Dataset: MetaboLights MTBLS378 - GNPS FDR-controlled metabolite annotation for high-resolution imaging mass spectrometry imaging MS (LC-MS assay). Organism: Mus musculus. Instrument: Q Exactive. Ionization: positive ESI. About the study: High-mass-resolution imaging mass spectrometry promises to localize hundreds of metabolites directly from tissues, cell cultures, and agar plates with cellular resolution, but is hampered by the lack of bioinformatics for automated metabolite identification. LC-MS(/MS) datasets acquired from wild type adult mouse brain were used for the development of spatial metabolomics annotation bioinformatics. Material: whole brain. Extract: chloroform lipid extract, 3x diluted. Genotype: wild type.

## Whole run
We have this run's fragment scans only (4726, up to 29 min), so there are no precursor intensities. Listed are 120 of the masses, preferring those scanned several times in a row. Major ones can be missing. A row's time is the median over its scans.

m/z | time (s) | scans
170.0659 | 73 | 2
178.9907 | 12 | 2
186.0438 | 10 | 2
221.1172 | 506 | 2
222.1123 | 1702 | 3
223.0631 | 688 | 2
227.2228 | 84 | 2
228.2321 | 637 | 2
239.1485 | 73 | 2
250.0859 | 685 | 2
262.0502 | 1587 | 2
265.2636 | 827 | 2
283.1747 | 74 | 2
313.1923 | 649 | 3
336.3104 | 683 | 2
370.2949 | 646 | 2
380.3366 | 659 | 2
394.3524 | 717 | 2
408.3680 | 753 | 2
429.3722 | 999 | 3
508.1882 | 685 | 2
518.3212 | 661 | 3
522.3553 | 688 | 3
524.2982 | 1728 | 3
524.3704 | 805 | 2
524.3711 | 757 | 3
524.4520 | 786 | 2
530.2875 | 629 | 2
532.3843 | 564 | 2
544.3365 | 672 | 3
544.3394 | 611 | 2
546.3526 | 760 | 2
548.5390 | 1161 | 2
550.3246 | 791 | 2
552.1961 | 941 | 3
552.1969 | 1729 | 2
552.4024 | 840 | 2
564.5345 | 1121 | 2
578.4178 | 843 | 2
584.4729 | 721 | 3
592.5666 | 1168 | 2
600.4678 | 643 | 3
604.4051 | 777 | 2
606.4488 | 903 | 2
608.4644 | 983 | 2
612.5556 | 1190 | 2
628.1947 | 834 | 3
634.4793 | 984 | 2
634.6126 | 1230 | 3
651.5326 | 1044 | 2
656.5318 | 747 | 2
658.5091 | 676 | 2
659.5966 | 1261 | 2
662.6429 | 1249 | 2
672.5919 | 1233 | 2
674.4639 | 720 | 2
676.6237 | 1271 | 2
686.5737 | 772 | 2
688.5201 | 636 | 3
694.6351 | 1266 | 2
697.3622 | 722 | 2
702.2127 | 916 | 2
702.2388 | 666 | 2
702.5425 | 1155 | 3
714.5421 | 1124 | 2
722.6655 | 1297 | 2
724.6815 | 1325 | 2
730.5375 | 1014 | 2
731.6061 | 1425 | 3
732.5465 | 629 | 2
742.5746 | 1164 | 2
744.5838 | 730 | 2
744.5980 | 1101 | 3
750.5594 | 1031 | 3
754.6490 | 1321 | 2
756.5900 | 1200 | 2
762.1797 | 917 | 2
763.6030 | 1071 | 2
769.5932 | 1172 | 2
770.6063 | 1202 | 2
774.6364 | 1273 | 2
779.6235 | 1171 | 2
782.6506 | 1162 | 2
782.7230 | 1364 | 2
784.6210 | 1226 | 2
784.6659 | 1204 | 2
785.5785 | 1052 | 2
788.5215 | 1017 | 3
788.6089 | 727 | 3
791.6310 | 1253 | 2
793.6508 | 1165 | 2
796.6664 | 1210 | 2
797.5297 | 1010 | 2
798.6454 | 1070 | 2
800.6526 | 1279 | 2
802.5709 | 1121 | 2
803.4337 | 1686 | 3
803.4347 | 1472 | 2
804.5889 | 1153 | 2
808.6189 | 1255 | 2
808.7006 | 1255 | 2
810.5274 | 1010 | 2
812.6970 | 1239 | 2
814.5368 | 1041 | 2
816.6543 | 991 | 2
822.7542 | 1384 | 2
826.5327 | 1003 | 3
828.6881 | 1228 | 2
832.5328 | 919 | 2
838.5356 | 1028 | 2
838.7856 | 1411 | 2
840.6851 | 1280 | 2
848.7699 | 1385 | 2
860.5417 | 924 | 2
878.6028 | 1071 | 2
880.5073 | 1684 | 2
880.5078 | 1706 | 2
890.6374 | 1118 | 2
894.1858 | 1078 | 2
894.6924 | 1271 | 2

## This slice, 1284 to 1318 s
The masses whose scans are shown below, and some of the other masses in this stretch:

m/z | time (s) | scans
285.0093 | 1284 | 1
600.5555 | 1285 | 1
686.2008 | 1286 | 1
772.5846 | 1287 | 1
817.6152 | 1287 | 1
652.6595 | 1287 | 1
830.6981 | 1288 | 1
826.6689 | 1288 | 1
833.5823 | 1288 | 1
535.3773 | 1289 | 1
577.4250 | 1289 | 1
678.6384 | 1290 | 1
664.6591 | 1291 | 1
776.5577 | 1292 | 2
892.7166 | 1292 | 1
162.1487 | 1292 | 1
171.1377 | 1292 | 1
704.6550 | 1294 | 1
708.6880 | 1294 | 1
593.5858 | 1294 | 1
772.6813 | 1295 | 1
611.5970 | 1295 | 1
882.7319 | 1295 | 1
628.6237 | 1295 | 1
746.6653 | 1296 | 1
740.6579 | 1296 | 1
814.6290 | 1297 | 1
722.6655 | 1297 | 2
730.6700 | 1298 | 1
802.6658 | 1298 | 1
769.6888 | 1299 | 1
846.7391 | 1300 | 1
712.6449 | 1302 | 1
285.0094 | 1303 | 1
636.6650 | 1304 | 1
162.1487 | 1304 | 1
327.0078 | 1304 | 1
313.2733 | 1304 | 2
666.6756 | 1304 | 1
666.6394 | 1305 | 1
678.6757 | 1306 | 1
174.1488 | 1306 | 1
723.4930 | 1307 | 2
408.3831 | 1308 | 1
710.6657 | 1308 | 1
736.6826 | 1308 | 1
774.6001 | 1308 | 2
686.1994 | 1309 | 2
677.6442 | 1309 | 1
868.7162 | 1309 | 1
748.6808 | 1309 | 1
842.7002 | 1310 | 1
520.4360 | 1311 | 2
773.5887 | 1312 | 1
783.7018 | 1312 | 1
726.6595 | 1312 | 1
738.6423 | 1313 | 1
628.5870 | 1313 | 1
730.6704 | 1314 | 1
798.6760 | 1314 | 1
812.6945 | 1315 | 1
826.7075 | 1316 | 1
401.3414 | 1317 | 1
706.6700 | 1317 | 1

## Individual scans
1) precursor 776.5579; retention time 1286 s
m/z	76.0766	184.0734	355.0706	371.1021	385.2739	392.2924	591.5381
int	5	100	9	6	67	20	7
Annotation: Composition C45H79NO7P+; not identified further.
Peaks: 76.0766 C3H10NO+; 385.2739 C25H37O3+; 392.2924 C20H43NO4P+

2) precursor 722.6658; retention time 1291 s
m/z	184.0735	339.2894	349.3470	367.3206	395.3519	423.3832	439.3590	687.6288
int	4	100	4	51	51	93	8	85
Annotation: [M+NH4]+ of DG 42:2, C45H84O5 (rule-based lipid annotation). Sum composition; the individual chains are not resolved.
Peaks: 339.2894 C21H39O3+; 349.3470 C24H45O+; 367.3206 C23H43O3+; 395.3519 C25H47O3+; 423.3832 C27H51O3+; 687.6288 C45H83O4+

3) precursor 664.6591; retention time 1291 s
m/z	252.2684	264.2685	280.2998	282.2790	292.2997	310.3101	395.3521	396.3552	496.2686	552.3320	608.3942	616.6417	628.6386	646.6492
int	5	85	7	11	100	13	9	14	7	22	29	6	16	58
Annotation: Cer 43:1;O2, C43H85NO3, [M+H]+; ceramide by its class-specific fragments.
Peaks: 252.2684 C17H34N+; 264.2685 C18H34N+; 280.2998 C19H38N+; 282.2790 C18H36NO+; 292.2997 C20H38N+; 310.3101 C20H40NO+; 395.3521 C25H47O3+; 616.6417 C42H82NO+; 628.6386 C43H82NO+; 646.6492 C43H84NO2+

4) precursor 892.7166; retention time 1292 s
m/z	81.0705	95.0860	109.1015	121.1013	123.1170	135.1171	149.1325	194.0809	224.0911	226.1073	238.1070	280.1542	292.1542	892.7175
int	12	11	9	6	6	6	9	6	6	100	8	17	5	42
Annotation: Small ions: 149.1325 C11H17+, 135.1171 C10H15+, 123.1170 C9H15+, 121.1013 C9H13+, 109.1015 C8H13+, 95.0860 C7H11+, 81.0705 C6H9+.

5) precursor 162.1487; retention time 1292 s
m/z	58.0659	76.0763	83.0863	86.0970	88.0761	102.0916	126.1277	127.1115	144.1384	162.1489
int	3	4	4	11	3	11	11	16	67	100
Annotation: Composition C8H20NO2+; not identified further.
Peaks: 58.0659 C3H8N+; 76.0763 C3H10NO+; 83.0863 C6H11+; 86.0970 C5H12N+; 102.0916 C5H12NO+; 126.1277 C8H16N+; 127.1115 C8H15O+; 144.1384 C8H18NO+; 162.1489 C8H20NO2+ (precursor)

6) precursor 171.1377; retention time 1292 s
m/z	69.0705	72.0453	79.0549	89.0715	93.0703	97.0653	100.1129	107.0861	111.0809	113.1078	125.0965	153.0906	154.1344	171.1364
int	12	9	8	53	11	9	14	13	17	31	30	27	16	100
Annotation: Neutral losses: C2H6O to 125.0965. Small ions: 125.0965 C8H13O+, 113.1078 C6H13N2+, 111.0809 C7H11O+, 97.0653 C6H9O+, 69.0705 C5H9+.

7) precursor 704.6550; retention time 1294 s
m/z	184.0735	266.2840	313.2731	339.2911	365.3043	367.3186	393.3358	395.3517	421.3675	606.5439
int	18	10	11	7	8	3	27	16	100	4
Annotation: Ion C45H86NO4+, likely [M+NH4]+ of C45H82O4; structure open. Likely class: Glycerolipids.
Peaks: 266.2840 C18H36N+; 313.2731 C19H37O3+; 365.3043 C23H41O3+; 393.3358 C25H45O3+; 395.3517 C25H47O3+; 421.3675 C27H49O3+

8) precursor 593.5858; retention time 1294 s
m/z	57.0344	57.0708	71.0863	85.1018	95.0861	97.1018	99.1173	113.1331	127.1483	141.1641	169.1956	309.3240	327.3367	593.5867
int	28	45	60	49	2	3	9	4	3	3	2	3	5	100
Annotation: Ion formula probably C39H77O3+.
Peaks: 57.0344 C3H5O+; 57.0708 C4H9+; 71.0863 C5H11+; 85.1018 C6H13+; 97.1018 C7H13+; 99.1173 C7H15+; 113.1331 C8H17+; 127.1483 C9H19+; 141.1641 C10H21+; 593.5867 C39H77O3+ (precursor)

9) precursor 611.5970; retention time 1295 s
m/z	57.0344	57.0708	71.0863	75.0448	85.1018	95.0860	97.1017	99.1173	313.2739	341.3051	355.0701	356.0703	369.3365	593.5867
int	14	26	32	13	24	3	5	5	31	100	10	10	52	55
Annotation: Composition C39H79O4+; not identified further.
Peaks: 57.0344 C3H5O+; 57.0708 C4H9+; 71.0863 C5H11+; 75.0448 C3H7O2+; 85.1018 C6H13+; 97.1017 C7H13+; 99.1173 C7H15+; 313.2739 C19H37O3+; 341.3051 C21H41O3+; 369.3365 C23H45O3+; 593.5867 C39H77O3+

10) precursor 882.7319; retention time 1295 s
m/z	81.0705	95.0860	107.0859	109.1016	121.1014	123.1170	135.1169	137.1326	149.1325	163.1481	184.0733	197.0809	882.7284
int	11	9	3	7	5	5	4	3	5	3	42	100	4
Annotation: Small ions: 149.1325 C11H17+, 121.1014 C9H13+, 109.1016 C8H13+, 95.0860 C7H11+, 81.0705 C6H9+.

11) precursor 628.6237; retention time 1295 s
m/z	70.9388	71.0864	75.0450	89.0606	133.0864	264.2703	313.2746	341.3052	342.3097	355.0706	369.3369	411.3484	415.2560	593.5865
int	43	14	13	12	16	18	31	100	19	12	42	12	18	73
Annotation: Ion formula probably C39H82NO4+.
Peaks: 71.0864 C5H11+; 75.0450 C3H7O2+; 313.2746 C19H37O3+; 341.3052 C21H41O3+; 593.5865 C39H77O3+

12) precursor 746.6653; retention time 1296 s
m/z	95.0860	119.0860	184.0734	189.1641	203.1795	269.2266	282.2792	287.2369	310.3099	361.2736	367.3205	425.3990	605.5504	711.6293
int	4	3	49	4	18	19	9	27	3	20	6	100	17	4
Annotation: Level 3: DG 20:4_24:0 | C47H84O5 | [M+NH4]+.
Peaks: 189.1641 C14H21+; 203.1795 C15H23+; 269.2266 C20H29+; 282.2792 C18H36NO+; 287.2369 C20H31O+; 361.2736 C23H37O3+; 367.3205 C23H43O3+; 425.3990 C27H53O3+; 605.5504 C39H73O4+; 711.6293 C47H83O4+

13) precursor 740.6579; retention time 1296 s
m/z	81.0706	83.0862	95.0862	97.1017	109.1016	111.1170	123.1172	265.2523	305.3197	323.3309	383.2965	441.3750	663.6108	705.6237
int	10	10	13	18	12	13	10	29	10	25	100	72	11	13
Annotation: Small ions: 123.1172 C9H15+, 111.1170 C8H15+, 109.1016 C8H13+, 97.1017 C7H13+, 95.0862 C7H11+, 83.0862 C6H11+, 81.0706 C6H9+.

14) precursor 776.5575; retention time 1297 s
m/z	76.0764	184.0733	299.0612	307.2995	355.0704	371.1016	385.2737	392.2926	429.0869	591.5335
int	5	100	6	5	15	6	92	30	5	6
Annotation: Composition C45H79NO7P+; not identified further.
Peaks: 76.0764 C3H10NO+; 307.2995 C21H39O+; 385.2737 C25H37O3+; 392.2926 C20H43NO4P+; 591.5335 C38H71O4+

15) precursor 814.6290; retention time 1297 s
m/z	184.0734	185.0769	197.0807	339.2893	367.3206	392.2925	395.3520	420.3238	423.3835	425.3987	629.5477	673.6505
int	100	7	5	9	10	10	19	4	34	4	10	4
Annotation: [M+H]+ of PC 38:2, C46H88NO8P (rule-based lipid annotation).
Peaks: 197.0807 C10H13O4+; 339.2893 C21H39O3+; 367.3206 C23H43O3+; 392.2925 C20H43NO4P+; 395.3520 C25H47O3+; 420.3238 C22H47NO4P+; 423.3835 C27H51O3+; 425.3987 C27H53O3+; 629.5477 C41H73O4+; 673.6505 C45H85O3+

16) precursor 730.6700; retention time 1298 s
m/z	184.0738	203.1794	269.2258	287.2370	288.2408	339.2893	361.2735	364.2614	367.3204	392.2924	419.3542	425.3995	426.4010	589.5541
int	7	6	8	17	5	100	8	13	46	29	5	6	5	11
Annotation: Ion formula probably C47H88NO4+. Another ion of the same compound would help confirm this.
Peaks: 203.1794 C15H23+; 269.2258 C20H29+; 287.2370 C20H31O+; 339.2893 C21H39O3+; 361.2735 C23H37O3+; 364.2614 C22H36O4+•; 367.3204 C23H43O3+; 392.2924 C24H40O4+•; 425.3995 C27H53O3+; 589.5541 C39H73O3+

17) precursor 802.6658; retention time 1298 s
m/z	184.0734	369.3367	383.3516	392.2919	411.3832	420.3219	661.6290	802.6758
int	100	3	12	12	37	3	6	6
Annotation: ether phosphatidylcholine; PC O-38:1; C46H92NO7P; [M+H]+.
Peaks: 383.3516 C24H47O3+; 392.2919 C20H43NO4P+; 411.3832 C26H51O3+; 802.6758 C46H93NO7P+ (precursor)

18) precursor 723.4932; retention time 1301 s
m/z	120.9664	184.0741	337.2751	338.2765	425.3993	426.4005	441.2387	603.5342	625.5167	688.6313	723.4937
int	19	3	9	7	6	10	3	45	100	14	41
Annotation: Ion C39H73NaO8P+, likely [M+Na]+ of C39H73O8P; structure open. Likely class: Glycerophospholipids.
Peaks: 337.2751 C21H37O3+; 425.3993 C27H53O3+; 603.5342 C37H72NaO4+; 625.5167 C39H70NaO4+; 723.4937 C39H73NaO8P+ (precursor)

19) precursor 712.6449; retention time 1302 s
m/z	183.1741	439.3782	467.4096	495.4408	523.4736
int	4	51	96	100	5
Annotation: Level 3: TG 40:0 | C43H82O6 | [M+NH4]+.
Peaks: 183.1741 C12H23O+; 439.3782 C27H51O4+; 467.4096 C29H55O4+; 495.4408 C31H59O4+; 523.4736 C33H63O4+

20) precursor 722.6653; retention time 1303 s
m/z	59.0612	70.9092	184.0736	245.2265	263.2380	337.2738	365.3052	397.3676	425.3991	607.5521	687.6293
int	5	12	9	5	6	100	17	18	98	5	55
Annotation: The fragments point to diacylglycerol: DG 18:2_24:0, C45H84O5, [M+NH4]+.
Peaks: 245.2265 C18H29+; 263.2380 C18H31O+; 337.2738 C21H37O3+; 365.3052 C23H41O3+; 397.3676 C25H49O3+; 425.3991 C27H53O3+; 687.6293 C45H83O4+

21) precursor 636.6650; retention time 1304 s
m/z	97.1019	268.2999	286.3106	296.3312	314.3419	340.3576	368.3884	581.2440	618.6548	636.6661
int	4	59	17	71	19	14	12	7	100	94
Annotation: Ion C42H86NO2+, likely [M+H]+ of C42H85NO2; structure open.
Peaks: 268.2999 C18H38N+; 286.3106 C18H40NO+; 296.3312 C20H42N+; 314.3419 C20H44NO+; 340.3576 C22H46NO+; 368.3884 C24H50NO+; 618.6548 C42H84NO+; 636.6661 C42H86NO2+ (precursor)
Ranked candidates for C42H85NO2 [M+H]+: N-[(2S,3R)-3-hydroxyoctadecan-2-yl]tetracosanamide, CCCCCCCCCCCCCCCCCCCCCCCC(=O)NC(C)C(O)CCCCCCCCCCCCCCC, p=0.52; N-(1-hydroxyoctadecan-2-yl)tetracosanamide, CCCCCCCCCCCCCCCCCCCCCCCC(=O)NC(CO)CCCCCCCCCCCCCCCC, p=0.05; not listed, p=0.43

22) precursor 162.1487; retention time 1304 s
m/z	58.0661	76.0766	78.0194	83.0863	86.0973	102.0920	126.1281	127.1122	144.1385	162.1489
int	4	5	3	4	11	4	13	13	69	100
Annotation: Composition C8H20NO2+; not identified further.
Peaks: 58.0661 C3H8N+; 76.0766 C3H10NO+; 83.0863 C6H11+; 86.0973 C5H12N+; 102.0920 C5H12NO+; 126.1281 C8H16N+; 127.1122 C8H15O+; 144.1385 C8H18NO+; 162.1489 C8H20NO2+ (precursor)

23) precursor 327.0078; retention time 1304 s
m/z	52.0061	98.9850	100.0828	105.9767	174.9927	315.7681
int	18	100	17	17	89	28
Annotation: [M+H]+ of C9H18Cl3O4P; best candidate, uncertain: Tris(1-chloro-2-propyl)phosphate, CC(CCl)OP(=O)(OC(C)CCl)OC(C)CCl.

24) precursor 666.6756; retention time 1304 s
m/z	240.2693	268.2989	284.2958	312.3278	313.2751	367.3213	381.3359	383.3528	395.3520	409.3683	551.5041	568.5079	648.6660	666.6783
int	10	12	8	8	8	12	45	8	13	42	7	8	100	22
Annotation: [M+H]+ of Cer 43:0;O2, C43H87NO3.
Peaks: 240.2693 C16H34N+; 268.2989 C18H38N+; 284.2958 C18H38NO+; 313.2751 C19H37O3+; 383.3528 C24H47O3+; 648.6660 C43H86NO2+; 666.6783 C43H88NO3+ (precursor)

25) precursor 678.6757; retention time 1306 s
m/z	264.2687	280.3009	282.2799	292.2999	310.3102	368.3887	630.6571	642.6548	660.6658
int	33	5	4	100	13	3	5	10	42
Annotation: Level 3: Cer 44:1;O2 | C44H87NO3 | [M+H]+.
Peaks: 264.2687 C18H34N+; 280.3009 C19H38N+; 282.2799 C18H36NO+; 292.2999 C20H38N+; 310.3102 C20H40NO+; 630.6571 C43H84NO+; 642.6548 C44H84NO+; 660.6658 C44H86NO2+

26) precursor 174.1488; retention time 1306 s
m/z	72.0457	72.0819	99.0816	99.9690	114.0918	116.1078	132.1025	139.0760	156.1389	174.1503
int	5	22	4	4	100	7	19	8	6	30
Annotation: Ion C9H20NO2+, likely [M+H]+ of C9H19NO2; structure open.
Peaks: 114.0918 C6H12NO+; 116.1078 C6H14NO+; 132.1025 C6H14NO2+; 156.1389 C9H18NO+; 174.1503 C9H20NO2+ (precursor)
Ranked candidates for C9H19NO2 [M+H]+: CC(=O)CC(C)NC(C)(C)CO (in silico), p=0.14; not listed, p=0.86

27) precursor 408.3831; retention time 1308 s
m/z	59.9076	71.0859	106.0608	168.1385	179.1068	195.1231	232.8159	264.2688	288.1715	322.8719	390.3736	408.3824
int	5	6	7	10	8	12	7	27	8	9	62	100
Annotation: Composition C26H50NO2+; not identified further.
Peaks: 71.0859 C5H11+; 168.1385 C10H18NO+; 179.1068 C11H15O2+; 264.2688 C18H34N+; 390.3736 C26H48NO+; 408.3824 C26H50NO2+ (precursor)

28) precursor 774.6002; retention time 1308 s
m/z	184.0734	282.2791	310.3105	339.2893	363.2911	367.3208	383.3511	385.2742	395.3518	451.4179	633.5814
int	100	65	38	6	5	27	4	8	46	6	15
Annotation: Composition C43H85NO8P+; not identified further.
Peaks: 282.2791 C18H36NO+; 310.3105 C20H40NO+; 339.2893 C21H39O3+; 367.3208 C23H43O3+; 385.2742 C25H37O3+; 395.3518 C25H47O3+; 633.5814 C41H77O4+

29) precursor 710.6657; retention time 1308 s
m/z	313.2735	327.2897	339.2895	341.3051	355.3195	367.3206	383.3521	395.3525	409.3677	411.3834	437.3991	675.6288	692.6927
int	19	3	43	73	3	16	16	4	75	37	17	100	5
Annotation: [M+NH4]+ of DG 41:1, C44H84O5 (rule-based lipid annotation).
Peaks: 313.2735 C19H37O3+; 339.2895 C21H39O3+; 341.3051 C21H41O3+; 367.3206 C23H43O3+; 383.3521 C24H47O3+; 409.3677 C26H49O3+; 411.3834 C26H51O3+; 437.3991 C28H53O3+; 675.6288 C44H83O4+

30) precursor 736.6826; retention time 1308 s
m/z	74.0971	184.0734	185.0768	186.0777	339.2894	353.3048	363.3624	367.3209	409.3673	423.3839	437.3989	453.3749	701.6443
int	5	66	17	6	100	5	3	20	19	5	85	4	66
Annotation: The fragments point to diacylglycerol: DG 18:1_25:1, C46H86O5, [M+NH4]+.
Peaks: 74.0971 C4H12N+; 339.2894 C21H39O3+; 353.3048 C22H41O3+; 367.3209 C23H43O3+; 409.3673 C26H49O3+; 423.3839 C27H51O3+; 437.3989 C28H53O3+; 701.6443 C46H85O4+

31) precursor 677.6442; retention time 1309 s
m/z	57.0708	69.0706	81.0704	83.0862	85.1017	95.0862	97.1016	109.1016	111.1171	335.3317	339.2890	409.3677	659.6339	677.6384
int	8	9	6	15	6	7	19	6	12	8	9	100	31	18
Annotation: Composition C44H85O4+; not identified further. Likely class: Glycerolipids.
Peaks: 57.0708 C4H9+; 69.0706 C5H9+; 81.0704 C6H9+; 83.0862 C6H11+; 85.1017 C6H13+; 95.0862 C7H11+; 97.1016 C7H13+; 109.1016 C8H13+; 111.1171 C8H15+; 335.3317 C23H43O+; 339.2890 C21H39O3+; 409.3677 C26H49O3+; 659.6339 C44H83O3+; 677.6384 C44H85O4+ (precursor)

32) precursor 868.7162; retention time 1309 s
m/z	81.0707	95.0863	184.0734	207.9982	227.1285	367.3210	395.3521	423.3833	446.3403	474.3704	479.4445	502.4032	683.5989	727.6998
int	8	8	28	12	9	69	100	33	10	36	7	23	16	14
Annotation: Composition C51H99NO7P+; not identified further. Likely class: Glycerophospholipids.
Peaks: 81.0707 C6H9+; 95.0863 C7H11+; 227.1285 C12H19O4+; 367.3210 C23H43O3+; 395.3521 C25H47O3+; 423.3833 C27H51O3+; 474.3704 C26H53NO4P+; 479.4445 C31H59O3+; 502.4032 C28H57NO4P+

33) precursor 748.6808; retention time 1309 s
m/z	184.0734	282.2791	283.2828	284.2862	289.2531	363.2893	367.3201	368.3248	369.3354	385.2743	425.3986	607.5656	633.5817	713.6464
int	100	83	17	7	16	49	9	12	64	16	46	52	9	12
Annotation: Precursor ion composition C47H90NO5+; no structure assigned.
Peaks: 282.2791 C18H36NO+; 289.2531 C20H33O+; 363.2893 C23H39O3+; 367.3201 C23H43O3+; 369.3354 C23H45O3+; 385.2743 C25H37O3+; 425.3986 C27H53O3+; 607.5656 C39H75O4+; 633.5817 C41H77O4+; 713.6464 C47H85O4+

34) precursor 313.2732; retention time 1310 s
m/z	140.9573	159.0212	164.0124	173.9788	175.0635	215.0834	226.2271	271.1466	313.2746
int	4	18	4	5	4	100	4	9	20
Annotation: Ion formula probably C19H37O3+. Possibly formed in the source. Much of the strong signal is not assigned to this ion.

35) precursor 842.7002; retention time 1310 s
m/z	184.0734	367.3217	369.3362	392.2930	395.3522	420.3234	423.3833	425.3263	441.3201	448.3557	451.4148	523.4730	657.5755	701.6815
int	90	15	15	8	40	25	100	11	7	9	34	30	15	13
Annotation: Composition C49H97NO7P+; not identified further.
Peaks: 367.3217 C23H43O3+; 369.3362 C23H45O3+; 395.3522 C25H47O3+; 420.3234 C22H47NO4P+; 423.3833 C27H51O3+; 451.4148 C29H55O3+; 523.4730 C33H63O4+; 701.6815 C47H89O3+

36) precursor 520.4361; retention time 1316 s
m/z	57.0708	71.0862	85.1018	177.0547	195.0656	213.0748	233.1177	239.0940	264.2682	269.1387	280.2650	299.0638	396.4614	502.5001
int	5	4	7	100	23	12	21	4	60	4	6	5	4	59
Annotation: Composition C32H58NO4+; not identified further.
Peaks: 57.0708 C4H9+; 71.0862 C5H11+; 85.1018 C6H13+; 177.0547 C10H9O3+; 195.0656 C10H11O4+; 233.1177 C14H17O3+; 264.2682 C18H34N+

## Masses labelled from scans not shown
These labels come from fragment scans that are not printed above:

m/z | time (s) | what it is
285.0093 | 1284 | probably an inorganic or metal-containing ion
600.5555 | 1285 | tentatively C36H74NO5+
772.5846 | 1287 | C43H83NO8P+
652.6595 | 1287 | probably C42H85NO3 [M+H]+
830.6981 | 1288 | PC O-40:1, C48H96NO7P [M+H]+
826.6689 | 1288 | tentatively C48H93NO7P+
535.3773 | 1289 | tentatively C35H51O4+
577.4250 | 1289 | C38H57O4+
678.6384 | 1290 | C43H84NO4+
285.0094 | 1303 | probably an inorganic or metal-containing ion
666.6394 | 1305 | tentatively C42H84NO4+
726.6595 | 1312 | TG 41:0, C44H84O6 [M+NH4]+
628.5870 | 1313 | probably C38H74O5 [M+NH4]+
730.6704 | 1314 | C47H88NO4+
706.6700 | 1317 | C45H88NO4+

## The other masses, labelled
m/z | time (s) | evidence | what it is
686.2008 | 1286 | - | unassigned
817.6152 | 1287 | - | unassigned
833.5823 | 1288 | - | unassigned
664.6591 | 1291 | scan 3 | Cer 43:1;O2, C43H85NO3 [M+H]+
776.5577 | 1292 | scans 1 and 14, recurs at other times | C45H79NO7P+ (perhaps background, or a peak's tail)
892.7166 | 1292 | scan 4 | unassigned
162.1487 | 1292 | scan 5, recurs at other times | C8H20NO2+ (perhaps background, or a peak's tail)
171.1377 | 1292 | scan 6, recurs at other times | unassigned (perhaps background, or a peak's tail)
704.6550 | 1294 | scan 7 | probably C45H82O4 [M+NH4]+
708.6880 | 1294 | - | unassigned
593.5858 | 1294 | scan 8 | tentatively C39H77O3+
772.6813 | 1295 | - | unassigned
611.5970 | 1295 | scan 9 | C39H79O4+
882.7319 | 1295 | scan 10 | unassigned
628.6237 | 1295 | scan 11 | tentatively C39H82NO4+
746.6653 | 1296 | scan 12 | DG 20:4_24:0, C47H84O5 [M+NH4]+
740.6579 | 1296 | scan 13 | unassigned
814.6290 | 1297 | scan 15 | PC 38:2, C46H88NO8P [M+H]+
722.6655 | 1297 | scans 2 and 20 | DG 42:2, C45H84O5 [M+NH4]+
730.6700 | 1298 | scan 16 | tentatively C47H88NO4+
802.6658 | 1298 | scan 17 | PC O-38:1, C46H92NO7P [M+H]+
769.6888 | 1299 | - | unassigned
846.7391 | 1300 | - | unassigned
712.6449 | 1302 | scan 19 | TG 40:0, C43H82O6 [M+NH4]+
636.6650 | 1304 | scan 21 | probably C42H85NO2 [M+H]+
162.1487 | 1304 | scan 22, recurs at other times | C8H20NO2+ (perhaps background, or a peak's tail)
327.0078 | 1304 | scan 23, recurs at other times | tentatively Tris(1-chloro-2-propyl)phosphate, C9H18Cl3O4P [M+H]+, usually a lab contaminant (perhaps background, or a peak's tail)
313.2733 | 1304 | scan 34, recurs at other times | tentatively C19H37O3+ (the spectrum may be mixed) (perhaps background, or a peak's tail)
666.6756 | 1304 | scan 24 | Cer 43:0;O2, C43H87NO3 [M+H]+
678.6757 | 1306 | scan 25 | Cer 44:1;O2, C44H87NO3 [M+H]+
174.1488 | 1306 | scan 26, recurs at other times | probably C9H19NO2 [M+H]+ (perhaps background, or a peak's tail)
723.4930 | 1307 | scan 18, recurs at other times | probably C39H73O8P [M+Na]+ (perhaps background, or a peak's tail)
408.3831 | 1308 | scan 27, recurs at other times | C26H50NO2+ (perhaps background, or a peak's tail)
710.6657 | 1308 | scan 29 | DG 41:1, C44H84O5 [M+NH4]+
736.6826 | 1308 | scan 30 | DG 18:1_25:1, C46H86O5 [M+NH4]+
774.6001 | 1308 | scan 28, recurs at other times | C43H85NO8P+ (perhaps background, or a peak's tail)
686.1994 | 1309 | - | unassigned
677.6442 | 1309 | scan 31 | C44H85O4+
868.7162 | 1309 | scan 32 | C51H99NO7P+
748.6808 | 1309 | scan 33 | C47H90NO5+
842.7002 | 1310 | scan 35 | C49H97NO7P+
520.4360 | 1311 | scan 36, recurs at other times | C32H58NO4+ (perhaps background, or a peak's tail)
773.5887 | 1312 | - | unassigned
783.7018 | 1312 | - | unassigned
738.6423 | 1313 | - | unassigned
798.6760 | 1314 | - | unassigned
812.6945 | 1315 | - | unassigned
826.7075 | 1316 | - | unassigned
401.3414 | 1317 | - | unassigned